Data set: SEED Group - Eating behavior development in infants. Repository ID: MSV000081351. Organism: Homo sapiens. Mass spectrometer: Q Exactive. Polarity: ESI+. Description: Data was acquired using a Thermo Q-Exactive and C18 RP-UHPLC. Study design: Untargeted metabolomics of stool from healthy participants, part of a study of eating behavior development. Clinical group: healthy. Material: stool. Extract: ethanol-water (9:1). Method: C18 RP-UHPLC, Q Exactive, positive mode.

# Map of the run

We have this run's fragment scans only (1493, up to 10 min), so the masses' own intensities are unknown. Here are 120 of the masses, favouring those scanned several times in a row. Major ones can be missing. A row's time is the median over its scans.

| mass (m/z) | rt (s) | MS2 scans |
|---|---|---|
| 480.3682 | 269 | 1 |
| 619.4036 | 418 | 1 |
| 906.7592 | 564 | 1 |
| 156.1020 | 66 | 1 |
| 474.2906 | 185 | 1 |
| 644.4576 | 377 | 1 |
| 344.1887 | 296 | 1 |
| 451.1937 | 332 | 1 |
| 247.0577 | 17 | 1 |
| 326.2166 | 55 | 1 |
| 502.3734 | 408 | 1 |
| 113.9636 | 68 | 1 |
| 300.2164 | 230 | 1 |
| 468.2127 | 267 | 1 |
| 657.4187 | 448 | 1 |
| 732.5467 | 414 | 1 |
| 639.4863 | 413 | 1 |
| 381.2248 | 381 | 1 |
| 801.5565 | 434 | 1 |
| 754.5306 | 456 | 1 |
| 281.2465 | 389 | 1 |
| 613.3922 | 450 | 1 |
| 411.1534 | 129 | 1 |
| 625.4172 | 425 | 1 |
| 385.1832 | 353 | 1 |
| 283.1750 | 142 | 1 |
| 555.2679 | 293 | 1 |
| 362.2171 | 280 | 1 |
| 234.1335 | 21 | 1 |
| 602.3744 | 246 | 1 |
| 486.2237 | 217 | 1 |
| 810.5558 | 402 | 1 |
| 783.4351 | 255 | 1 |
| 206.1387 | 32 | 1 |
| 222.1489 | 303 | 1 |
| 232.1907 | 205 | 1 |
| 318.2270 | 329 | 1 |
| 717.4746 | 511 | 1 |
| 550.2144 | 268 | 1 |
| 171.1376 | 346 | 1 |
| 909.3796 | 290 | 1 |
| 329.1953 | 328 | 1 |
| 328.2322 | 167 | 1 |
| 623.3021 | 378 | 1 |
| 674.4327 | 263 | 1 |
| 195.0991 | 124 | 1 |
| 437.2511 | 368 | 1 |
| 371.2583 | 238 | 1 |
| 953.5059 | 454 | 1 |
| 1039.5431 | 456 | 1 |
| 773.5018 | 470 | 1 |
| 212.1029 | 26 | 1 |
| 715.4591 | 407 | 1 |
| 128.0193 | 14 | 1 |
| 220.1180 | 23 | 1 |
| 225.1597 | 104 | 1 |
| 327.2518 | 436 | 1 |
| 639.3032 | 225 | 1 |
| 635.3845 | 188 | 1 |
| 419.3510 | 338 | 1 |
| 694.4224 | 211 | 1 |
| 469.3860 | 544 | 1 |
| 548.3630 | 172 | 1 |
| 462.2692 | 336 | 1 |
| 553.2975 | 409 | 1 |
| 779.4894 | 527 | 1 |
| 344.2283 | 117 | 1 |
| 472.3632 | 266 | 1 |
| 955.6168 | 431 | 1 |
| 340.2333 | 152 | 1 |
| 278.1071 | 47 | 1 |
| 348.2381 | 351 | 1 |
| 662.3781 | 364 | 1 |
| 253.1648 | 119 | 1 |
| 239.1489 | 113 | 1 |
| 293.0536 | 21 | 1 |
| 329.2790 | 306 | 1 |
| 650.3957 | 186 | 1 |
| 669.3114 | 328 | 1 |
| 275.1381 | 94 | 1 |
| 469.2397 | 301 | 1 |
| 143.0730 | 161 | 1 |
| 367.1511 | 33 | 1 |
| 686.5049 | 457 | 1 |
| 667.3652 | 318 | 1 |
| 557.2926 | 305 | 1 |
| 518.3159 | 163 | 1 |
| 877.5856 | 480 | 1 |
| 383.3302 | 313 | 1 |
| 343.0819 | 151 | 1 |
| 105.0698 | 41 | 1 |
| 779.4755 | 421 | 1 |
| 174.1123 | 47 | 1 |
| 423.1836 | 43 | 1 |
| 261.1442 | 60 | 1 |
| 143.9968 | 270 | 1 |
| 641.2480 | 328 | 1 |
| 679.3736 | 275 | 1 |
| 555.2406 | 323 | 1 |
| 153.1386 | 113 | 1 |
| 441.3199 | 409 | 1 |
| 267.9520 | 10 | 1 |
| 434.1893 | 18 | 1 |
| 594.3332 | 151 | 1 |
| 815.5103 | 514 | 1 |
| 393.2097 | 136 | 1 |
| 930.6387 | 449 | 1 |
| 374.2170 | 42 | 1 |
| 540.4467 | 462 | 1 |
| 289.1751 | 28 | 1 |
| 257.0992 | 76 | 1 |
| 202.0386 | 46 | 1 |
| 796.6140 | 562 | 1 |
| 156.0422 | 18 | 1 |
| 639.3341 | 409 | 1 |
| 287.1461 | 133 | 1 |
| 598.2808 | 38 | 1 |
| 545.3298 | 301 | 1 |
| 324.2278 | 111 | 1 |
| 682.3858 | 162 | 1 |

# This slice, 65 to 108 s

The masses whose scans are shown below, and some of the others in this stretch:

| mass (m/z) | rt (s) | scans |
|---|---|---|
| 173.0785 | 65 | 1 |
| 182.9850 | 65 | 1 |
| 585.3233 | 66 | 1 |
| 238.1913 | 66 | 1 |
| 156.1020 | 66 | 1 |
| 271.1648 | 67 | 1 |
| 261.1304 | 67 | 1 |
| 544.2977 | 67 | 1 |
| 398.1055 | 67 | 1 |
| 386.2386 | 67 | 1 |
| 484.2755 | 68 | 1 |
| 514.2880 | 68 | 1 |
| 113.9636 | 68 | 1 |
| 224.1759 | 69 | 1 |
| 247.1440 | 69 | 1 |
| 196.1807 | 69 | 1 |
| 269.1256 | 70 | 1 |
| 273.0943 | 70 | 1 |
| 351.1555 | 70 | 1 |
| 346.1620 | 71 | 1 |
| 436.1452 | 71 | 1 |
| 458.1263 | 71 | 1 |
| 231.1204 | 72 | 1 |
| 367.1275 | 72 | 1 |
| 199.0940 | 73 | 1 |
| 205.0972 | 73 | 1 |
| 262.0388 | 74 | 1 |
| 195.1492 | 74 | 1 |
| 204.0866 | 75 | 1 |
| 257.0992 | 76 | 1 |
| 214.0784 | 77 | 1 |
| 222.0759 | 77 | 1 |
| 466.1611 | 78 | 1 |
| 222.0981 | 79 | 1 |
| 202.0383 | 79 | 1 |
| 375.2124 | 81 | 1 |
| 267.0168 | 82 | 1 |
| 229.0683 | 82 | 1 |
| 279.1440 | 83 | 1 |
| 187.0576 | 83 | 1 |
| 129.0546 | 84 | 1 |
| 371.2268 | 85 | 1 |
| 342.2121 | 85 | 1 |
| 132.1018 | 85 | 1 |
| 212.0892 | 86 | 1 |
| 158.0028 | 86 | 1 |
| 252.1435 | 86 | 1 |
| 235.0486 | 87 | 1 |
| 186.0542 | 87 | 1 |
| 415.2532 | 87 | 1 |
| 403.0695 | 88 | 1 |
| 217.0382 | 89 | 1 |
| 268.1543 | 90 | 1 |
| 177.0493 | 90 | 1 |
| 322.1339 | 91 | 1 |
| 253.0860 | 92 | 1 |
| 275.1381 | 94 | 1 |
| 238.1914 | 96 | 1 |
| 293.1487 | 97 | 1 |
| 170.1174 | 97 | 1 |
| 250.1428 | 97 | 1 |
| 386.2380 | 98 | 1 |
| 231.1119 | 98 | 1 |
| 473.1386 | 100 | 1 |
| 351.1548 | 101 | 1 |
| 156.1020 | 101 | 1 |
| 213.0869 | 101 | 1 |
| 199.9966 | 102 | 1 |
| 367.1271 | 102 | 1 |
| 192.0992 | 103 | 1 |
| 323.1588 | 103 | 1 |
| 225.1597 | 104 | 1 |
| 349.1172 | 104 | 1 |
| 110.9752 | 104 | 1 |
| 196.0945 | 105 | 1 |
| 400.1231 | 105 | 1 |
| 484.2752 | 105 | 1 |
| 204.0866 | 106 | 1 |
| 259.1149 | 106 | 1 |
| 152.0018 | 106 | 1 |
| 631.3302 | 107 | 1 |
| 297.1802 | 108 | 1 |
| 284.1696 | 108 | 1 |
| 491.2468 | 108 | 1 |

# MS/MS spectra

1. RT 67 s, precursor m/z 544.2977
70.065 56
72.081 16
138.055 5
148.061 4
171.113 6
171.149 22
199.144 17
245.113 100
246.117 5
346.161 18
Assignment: C24H42N5O9+; most likely C24H41N5O9 as [M+H]+. No structure assigned. Likely class: Polypeptides.
Candidates for C24H41N5O9 [M+H]+, with the chance of each: CC(C)C(N)C(=O)NC(C(=O)NC(C(=O)N1CCCC1C(=O)NC(CCC(=O)O)C(=O)O)C(C)O)C(C)C (in silico), p=0.16; none of these, p=0.84
Assigned peaks: 70.065 = C4H8N+; 72.081 = C4H10N+; 138.055 = C7H8NO2+; 148.061 = C5H10NO4+; 171.113 = C8H15N2O2+; 171.149 = C9H19N2O+; 199.144 = C10H19N2O2+; 245.113 = C10H17N2O5+; 346.161 = C14H24N3O7+

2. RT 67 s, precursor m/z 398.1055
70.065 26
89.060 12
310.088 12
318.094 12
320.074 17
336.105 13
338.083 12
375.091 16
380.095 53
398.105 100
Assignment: Ion formula probably C15H21NNaO10+.
Assigned peaks: 70.065 = C4H8N+; 89.060 = C4H9O2+; 318.094 = C14H17NNaO6+; 320.074 = C13H15NNaO7+; 336.105 = C14H19NNaO7+; 338.083 = C13H17NNaO8+; 380.095 = C15H19NNaO9+; 398.105 = C15H21NNaO10+ (precursor)

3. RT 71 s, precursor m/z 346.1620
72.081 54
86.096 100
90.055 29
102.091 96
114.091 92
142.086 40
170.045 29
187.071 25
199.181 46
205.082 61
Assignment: C14H24N3O7+; most likely C14H23N3O7 as [M+H]+. No structure assigned.
Candidates for C14H23N3O7 [M+H]+, with the chance of each: CC(=O)NC(C(=O)NC(CC(=O)O)C(=O)NC(C)C(=O)O)C(C)C (in silico), p=0.12; none of these, p=0.88
Assigned peaks: 72.081 = C4H10N+; 86.096 = C5H12N+; 90.055 = C3H8NO2+; 102.091 = C5H12NO+; 114.091 = C6H12NO+; 142.086 = C7H12NO2+; 170.045 = C7H8NO4+; 187.071 = C7H11N2O4+; 199.181 = C11H23N2O+; 205.082 = C7H13N2O5+

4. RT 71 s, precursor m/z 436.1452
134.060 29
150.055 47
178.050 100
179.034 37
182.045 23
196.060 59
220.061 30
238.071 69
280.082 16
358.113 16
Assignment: The ion is C17H26NO12+.
Assigned peaks: 134.060 = C8H8NO+; 150.055 = C8H8NO2+; 178.050 = C9H8NO3+; 179.034 = C9H7O4+; 182.045 = C8H8NO4+; 196.060 = C9H10NO4+; 220.061 = C11H10NO4+; 238.071 = C11H12NO5+; 358.113 = C15H20NO9+

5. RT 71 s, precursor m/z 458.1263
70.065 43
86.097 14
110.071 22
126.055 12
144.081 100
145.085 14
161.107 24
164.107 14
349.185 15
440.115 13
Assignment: C17H25NNaO12+; most likely C17H25NO12 as [M+Na]+. No structure assigned. This ion alone may not settle the call.
Assigned peaks: 70.065 = C4H8N+; 86.097 = C5H12N+; 126.055 = C6H8NO2+; 144.081 = C10H10N+; 164.107 = C10H14NO+; 440.115 = C17H23NNaO11+

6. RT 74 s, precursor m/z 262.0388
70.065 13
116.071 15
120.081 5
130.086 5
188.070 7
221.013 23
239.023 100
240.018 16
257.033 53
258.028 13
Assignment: Likely metal adduct ion.

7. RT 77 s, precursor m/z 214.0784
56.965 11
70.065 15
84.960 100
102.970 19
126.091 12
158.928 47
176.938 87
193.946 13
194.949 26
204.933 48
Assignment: No formula scored well. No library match.

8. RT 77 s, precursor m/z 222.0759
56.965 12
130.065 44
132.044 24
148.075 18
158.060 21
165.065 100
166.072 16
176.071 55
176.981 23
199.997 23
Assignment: C11H12NO4+; most likely C11H11NO4 as [M+H]+. No structure assigned.

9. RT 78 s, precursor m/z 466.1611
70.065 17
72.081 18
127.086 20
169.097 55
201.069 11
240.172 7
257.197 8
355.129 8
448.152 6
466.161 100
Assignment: Precursor loses H2O to 448.152. Small ions: 169.097 C8H13N2O2+, 127.086 C6H11N2O+, 72.081 C4H10N+, 70.065 C4H8N+. Commonly read as 70.065 (proline immonium), though other structures fit. Ranked ion formulas (unconfirmed): C25H28N3O2S2+ 0.37; C19H29N3NaO7S+ 0.12. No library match.

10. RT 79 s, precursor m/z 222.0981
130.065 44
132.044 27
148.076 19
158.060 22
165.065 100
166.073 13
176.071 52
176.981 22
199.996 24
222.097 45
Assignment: C9H12N5O2+; most likely C9H11N5O2 as [M+H]+. No structure assigned.

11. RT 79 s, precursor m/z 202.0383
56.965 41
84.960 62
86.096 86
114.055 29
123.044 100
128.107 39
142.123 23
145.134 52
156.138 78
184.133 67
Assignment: Small ions: 123.044 C7H7O2+, 114.055 C5H8NO2+. No formula scored well. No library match.

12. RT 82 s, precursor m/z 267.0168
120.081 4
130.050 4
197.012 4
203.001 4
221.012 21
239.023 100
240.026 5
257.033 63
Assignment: Precursor loses CO to 239.023, CH2O2 to 221.012. No formula scored well. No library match.

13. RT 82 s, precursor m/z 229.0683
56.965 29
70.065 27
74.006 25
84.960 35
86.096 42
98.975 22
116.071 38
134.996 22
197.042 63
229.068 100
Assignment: Precursor loses CH4O to 197.042. Small ions: 70.065 C4H8N+. Commonly read as 70.065 (proline immonium), though other structures fit. No formula scored well. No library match.

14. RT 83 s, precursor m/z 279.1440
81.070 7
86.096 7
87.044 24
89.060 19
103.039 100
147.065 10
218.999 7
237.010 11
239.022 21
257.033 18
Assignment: Ion formula probably C12H23O7+. A better scan would help confirm this.
Candidates for C12H22O7 [M+H]+, with the chance of each: 1,4,7,10,13,16-hexaoxacyclooctadecan-2-one, O=C1COCCOCCOCCOCCOCCO1, p=0.26; none of these, p=0.74
Assigned peaks: 81.070 = C6H9+; 87.044 = C4H7O2+; 89.060 = C4H9O2+; 103.039 = C4H7O3+; 147.065 = C6H11O4+

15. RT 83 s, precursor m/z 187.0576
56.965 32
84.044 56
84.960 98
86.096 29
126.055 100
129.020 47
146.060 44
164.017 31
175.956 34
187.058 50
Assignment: Small ions: 84.044 C4H6NO+. Commonly read as 84.044 (glutamate or glutamine fragment), though other structures fit. No formula scored well. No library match.

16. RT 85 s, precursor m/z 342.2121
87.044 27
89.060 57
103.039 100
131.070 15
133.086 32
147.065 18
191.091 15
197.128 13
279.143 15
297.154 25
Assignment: Tentatively CCOC(=O)COCCOCCOCCOCCOCCO or a related isomer (C14H28O8, [M+NH4]+).
Candidates for C14H28O8 [M+NH4]+, with the chance of each: CCOC(=O)COCCOCCOCCOCCOCCO, p=0.42; none of these, p=0.58
Assigned peaks: 87.044 = C4H7O2+; 89.060 = C4H9O2+; 103.039 = C4H7O3+; 131.070 = C6H11O3+; 147.065 = C6H11O4+; 279.143 = C12H23O7+; 297.154 = C12H25O8+

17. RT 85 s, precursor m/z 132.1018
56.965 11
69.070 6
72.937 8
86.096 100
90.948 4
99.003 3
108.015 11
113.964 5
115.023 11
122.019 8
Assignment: C6H14NO2+; most likely C6H13NO2 as [M+H]+. No structure assigned. Likely class: Carboxylic acids and derivatives.
Candidates for C6H13NO2 [M+H]+, with the chance of each: Leucine, CC(C)CC(N)C(=O)O, p=0.07; Isoleucine, CCC(C)C(N)C(=O)O, p=0.03; none of these, p=0.90
Assigned peaks: 69.070 = C5H9+; 86.096 = C5H12N+

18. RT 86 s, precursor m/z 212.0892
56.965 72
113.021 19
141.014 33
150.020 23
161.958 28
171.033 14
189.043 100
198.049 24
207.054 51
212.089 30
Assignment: The ion is C8H15NNaO4+. This ion alone may not settle the call. Some main peaks are unassigned, so the spectrum may be mixed.

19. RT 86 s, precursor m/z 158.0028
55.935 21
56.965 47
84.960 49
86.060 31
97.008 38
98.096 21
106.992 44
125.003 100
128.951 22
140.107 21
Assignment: No formula scored well. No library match.

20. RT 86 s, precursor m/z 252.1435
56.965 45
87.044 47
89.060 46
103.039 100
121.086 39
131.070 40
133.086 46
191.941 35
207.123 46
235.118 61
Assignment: The ion is C10H22NO6+.
Assigned peaks: 87.044 = C4H7O2+; 89.060 = C4H9O2+; 103.039 = C4H7O3+; 121.086 = C5H13O3+; 131.070 = C6H11O3+; 207.123 = C9H19O5+; 235.118 = C10H19O6+

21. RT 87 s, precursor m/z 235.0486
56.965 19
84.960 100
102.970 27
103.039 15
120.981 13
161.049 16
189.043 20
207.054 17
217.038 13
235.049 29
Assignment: Likely calcium adduct ion: CaC7H15O6+.

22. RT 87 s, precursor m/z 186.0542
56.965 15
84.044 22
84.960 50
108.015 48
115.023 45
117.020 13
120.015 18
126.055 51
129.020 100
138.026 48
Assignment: Small ions: 84.044 C4H6NO+. Commonly read as 84.044 (glutamate or glutamine fragment), though other structures fit. No formula scored well. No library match.

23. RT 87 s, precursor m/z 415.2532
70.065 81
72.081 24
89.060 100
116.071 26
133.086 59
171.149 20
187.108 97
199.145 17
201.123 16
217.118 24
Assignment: C19H35N4O6+; most likely C19H34N4O6 as [M+H]+. No structure assigned. A better scan would help confirm this.
Assigned peaks: 70.065 = C4H8N+; 72.081 = C4H10N+; 89.060 = C4H9O2+; 116.071 = C5H10NO2+; 171.149 = C9H19N2O+; 187.108 = C8H15N2O3+; 199.145 = C10H19N2O2+; 201.123 = C9H17N2O3+; 217.118 = C9H17N2O4+

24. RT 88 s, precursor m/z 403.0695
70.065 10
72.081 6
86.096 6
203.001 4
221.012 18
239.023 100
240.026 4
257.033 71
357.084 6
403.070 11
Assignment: Small ions: 86.096 C5H12N+, 72.081 C4H10N+, 70.065 C4H8N+. No formula scored well. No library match.

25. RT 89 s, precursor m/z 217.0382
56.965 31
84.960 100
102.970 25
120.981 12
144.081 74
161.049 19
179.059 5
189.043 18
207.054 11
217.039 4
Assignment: Likely calcium adduct ion: CaC7H13O5+.

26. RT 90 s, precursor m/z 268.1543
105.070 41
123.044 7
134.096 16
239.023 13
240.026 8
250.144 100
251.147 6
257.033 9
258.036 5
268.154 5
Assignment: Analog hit: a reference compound | OCC(O)C(O)C(O)C(CO)NCCc1ccccc1 | [M+H]+ | delta -18.0106 | -H2O. (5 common, 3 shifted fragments) Ion formula C14H22NO4+. Treat the relationship as a lead only.
Assigned peaks: 105.070 = C8H9+; 134.096 = C9H12N+; 250.144 = C14H20NO3+; 268.154 = C14H22NO4+ (precursor)

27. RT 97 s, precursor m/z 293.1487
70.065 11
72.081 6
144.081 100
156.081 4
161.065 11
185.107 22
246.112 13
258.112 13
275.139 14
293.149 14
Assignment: C15H21N2O4+; most likely C15H20N2O4 as [M+H]+. No structure assigned.
Candidates for C15H20N2O4 [M+H]+, with the chance of each: 2-[2-(1H-indol-3-yl)ethylamino]oxane-3,4,5-triol, OC1COC(NCCc2c[nH]c3ccccc23)C(O)C1O, p=0.08; OCC(O)C(O)C(O)C1NCCc2c1[nH]c1ccccc21 (in silico), p=0.08; none of these, p=0.84
Assigned peaks: 70.065 = C4H8N+; 72.081 = C4H10N+; 144.081 = C10H10N+; 156.081 = C11H10N+; 185.107 = C12H13N2+; 246.112 = C14H16NO3+; 258.112 = C15H16NO3+; 275.139 = C15H19N2O3+; 293.149 = C15H21N2O4+ (precursor)

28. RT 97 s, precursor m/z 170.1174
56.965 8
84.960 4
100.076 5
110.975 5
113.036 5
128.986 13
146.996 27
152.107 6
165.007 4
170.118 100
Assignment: The ion is C9H16NO2+. A better scan would help confirm this.

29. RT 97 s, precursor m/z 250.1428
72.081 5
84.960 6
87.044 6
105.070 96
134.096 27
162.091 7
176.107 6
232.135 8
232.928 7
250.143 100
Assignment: The ion is C14H20NO3+.
Assigned peaks: 72.081 = C4H10N+; 87.044 = C4H7O2+; 105.070 = C8H9+; 134.096 = C9H12N+; 162.091 = C10H12NO+; 176.107 = C11H14NO+; 250.143 = C14H20NO3+ (precursor)

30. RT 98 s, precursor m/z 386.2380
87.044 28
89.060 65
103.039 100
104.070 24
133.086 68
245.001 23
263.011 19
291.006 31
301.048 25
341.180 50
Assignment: Ion formula probably C16H36NO9+.
Assigned peaks: 87.044 = C4H7O2+; 89.060 = C4H9O2+; 103.039 = C4H7O3+; 341.180 = C14H29O9+

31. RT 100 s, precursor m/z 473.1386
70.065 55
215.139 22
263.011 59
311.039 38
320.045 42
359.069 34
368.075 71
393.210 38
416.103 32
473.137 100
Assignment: Small ions: 70.065 C4H8N+. Commonly read as 70.065 (proline immonium), though other structures fit. No formula scored well. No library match.

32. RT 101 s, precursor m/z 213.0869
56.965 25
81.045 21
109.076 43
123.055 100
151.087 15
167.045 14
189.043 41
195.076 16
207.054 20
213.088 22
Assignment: C9H13N2O4+; most likely C9H12N2O4 as [M+H]+. No structure assigned.
Assigned peaks: 81.045 = C4H5N2+; 109.076 = C6H9N2+; 123.055 = C6H7N2O+; 151.087 = C8H11N2O+; 167.045 = C7H7N2O3+; 195.076 = C9H11N2O3+; 213.088 = C9H13N2O4+ (precursor)

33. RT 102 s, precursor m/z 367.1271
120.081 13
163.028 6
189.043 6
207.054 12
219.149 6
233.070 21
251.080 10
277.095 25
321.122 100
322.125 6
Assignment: Precursor loses CH2O2 to 321.122. Small ions: 120.081 C8H10N+. No formula scored well. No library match.

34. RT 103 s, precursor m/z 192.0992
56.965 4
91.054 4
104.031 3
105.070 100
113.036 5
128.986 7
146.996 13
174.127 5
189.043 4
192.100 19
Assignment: Ion formula probably C9H15NNaO2+. This ion alone may not settle the call.
Assigned peaks: 91.054 = C7H7+; 105.070 = C8H9+; 192.100 = C9H15NNaO2+ (precursor)

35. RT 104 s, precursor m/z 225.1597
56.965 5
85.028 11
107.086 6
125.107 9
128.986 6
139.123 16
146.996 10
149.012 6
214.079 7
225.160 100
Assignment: Ion formula probably C12H21N2O2+.

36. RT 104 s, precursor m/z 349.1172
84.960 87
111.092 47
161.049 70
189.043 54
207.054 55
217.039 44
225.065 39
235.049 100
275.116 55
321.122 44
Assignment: Likely calcium adduct ion: CaC13H25O8+.

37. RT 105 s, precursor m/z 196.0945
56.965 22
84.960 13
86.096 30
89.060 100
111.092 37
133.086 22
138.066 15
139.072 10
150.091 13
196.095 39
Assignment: Ion formula probably C8H15NNaO3+.
Candidates for C8H15NO3 [M+Na]+, with the chance of each: N-acetyl-l-leucine, CC(=O)NC(CC(C)C)C(=O)O, p=0.35; N-Acetyl-allo-isoleucine, CCC(C)C(NC(C)=O)C(=O)O, p=0.15; none of these, p=0.50
Assigned peaks: 86.096 = C5H12N+; 89.060 = C4H9O2+; 139.072 = C6H12NaO2+; 196.095 = C8H15NNaO3+ (precursor)

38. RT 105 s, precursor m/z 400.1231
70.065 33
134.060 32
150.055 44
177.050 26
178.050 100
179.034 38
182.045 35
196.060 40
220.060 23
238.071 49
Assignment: The ion is C17H22NO10+.
Assigned peaks: 70.065 = C4H8N+; 134.060 = C8H8NO+; 150.055 = C8H8NO2+; 178.050 = C9H8NO3+; 179.034 = C9H7O4+; 182.045 = C8H8NO4+; 196.060 = C9H10NO4+; 220.060 = C11H10NO4+; 238.071 = C11H12NO5+

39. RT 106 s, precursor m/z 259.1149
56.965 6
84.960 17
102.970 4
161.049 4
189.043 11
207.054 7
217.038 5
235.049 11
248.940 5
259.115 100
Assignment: Ion formula probably C10H20NaO6+. This ion alone may not settle the call.

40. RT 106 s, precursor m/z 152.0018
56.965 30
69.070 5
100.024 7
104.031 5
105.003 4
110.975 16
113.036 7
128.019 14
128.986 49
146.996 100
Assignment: Likely metal adduct ion.

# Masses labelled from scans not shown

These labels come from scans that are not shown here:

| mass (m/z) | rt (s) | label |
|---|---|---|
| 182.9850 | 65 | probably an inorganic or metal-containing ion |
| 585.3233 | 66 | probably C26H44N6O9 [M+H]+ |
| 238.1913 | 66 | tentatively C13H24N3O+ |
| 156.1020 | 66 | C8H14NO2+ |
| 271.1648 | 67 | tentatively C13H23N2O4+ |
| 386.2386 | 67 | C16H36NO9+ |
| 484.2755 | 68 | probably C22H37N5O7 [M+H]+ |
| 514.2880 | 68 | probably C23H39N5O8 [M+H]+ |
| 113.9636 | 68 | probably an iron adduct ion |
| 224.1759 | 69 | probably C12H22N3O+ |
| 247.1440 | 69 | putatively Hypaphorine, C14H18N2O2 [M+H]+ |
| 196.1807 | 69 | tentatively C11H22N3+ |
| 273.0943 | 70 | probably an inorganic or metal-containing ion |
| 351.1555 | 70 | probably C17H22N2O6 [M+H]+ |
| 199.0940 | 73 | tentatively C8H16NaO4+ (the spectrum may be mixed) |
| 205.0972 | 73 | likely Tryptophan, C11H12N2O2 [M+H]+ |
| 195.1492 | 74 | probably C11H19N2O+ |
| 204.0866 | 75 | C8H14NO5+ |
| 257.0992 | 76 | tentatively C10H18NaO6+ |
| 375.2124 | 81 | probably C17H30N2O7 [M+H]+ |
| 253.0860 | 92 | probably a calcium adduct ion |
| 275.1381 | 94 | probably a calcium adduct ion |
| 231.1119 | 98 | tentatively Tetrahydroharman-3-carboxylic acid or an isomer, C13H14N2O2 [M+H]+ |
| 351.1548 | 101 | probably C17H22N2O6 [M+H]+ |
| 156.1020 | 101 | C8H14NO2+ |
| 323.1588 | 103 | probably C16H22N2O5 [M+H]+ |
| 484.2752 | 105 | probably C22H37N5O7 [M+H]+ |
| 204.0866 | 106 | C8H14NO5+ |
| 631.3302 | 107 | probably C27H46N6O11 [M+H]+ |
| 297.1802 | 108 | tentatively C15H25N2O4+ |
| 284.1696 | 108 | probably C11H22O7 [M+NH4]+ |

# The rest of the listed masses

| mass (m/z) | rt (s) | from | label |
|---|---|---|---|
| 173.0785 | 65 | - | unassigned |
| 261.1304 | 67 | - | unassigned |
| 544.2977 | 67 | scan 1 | probably C24H41N5O9 [M+H]+ |
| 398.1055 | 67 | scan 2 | tentatively C15H21NNaO10+ |
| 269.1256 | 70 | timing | probably [M+Na]+ of the molecule that gives 247.1440 (putatively Hypaphorine) |
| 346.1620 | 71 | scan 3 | probably C14H23N3O7 [M+H]+ |
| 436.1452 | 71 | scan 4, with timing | probably [M+H]+ of the molecule that gives 458.1263 (C17H25NO12) |
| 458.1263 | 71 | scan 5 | probably C17H25NO12 [M+Na]+ |
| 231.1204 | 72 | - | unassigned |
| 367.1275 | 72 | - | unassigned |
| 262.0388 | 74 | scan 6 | probably a metal adduct ion |
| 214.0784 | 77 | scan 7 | unassigned |
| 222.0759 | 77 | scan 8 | probably C11H11NO4 [M+H]+ |
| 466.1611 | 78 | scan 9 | unassigned |
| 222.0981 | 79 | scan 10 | probably C9H11N5O2 [M+H]+ |
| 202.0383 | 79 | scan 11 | unassigned |
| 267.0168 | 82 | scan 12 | unassigned |
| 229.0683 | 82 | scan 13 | unassigned |
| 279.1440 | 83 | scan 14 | tentatively C12H23O7+ |
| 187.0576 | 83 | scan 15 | unassigned |
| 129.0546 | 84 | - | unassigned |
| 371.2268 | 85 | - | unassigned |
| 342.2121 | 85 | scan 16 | tentatively CCOC(=O)COCCOCCOCCOCCOCCO or an isomer, C14H28O8 [M+NH4]+, usually a lab contaminant |
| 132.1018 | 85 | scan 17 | probably C6H13NO2 [M+H]+ |
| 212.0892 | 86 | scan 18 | probably C8H15NNaO4+ (the spectrum may be mixed) |
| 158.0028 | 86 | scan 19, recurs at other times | unassigned (perhaps background, or a peak's tail) |
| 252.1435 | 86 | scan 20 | C10H22NO6+ |
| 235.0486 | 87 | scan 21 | probably a calcium adduct ion |
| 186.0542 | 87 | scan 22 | unassigned |
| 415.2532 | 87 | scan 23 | probably C19H34N4O6 [M+H]+ |
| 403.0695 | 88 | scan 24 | unassigned |
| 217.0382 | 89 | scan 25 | probably a calcium adduct ion |
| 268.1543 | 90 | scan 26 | C14H22NO4+ |
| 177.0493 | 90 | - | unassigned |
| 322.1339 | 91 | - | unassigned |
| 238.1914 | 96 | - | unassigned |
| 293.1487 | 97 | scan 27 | probably C15H20N2O4 [M+H]+ |
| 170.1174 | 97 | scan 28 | probably C9H16NO2+ |
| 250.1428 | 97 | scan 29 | C14H20NO3+ |
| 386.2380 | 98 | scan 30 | tentatively C16H36NO9+ |
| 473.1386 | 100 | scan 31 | unassigned |
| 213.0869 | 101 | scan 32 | probably C9H12N2O4 [M+H]+ |
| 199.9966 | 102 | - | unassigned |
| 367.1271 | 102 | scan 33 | unassigned |
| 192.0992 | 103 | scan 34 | tentatively C9H15NNaO2+ |
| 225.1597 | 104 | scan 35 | tentatively C12H21N2O2+ |
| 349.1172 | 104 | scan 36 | probably a calcium adduct ion |
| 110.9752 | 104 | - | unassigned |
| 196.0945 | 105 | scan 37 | tentatively C8H15NNaO3+ |
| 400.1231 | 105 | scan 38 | C17H22NO10+ |
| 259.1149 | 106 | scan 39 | tentatively C10H20NaO6+ |
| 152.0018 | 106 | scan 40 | probably a metal adduct ion |
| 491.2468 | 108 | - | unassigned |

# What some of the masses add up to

- At 69 s, 2 masses probably come from one molecule, putatively Hypaphorine (C14H18N2O2): 247.1440 [M+H]+ and 269.1256 [M+Na]+.
- At 71 s, 2 masses probably come from one molecule, C17H25NO12: 458.1263 [M+Na]+ and 436.1452 [M+H]+.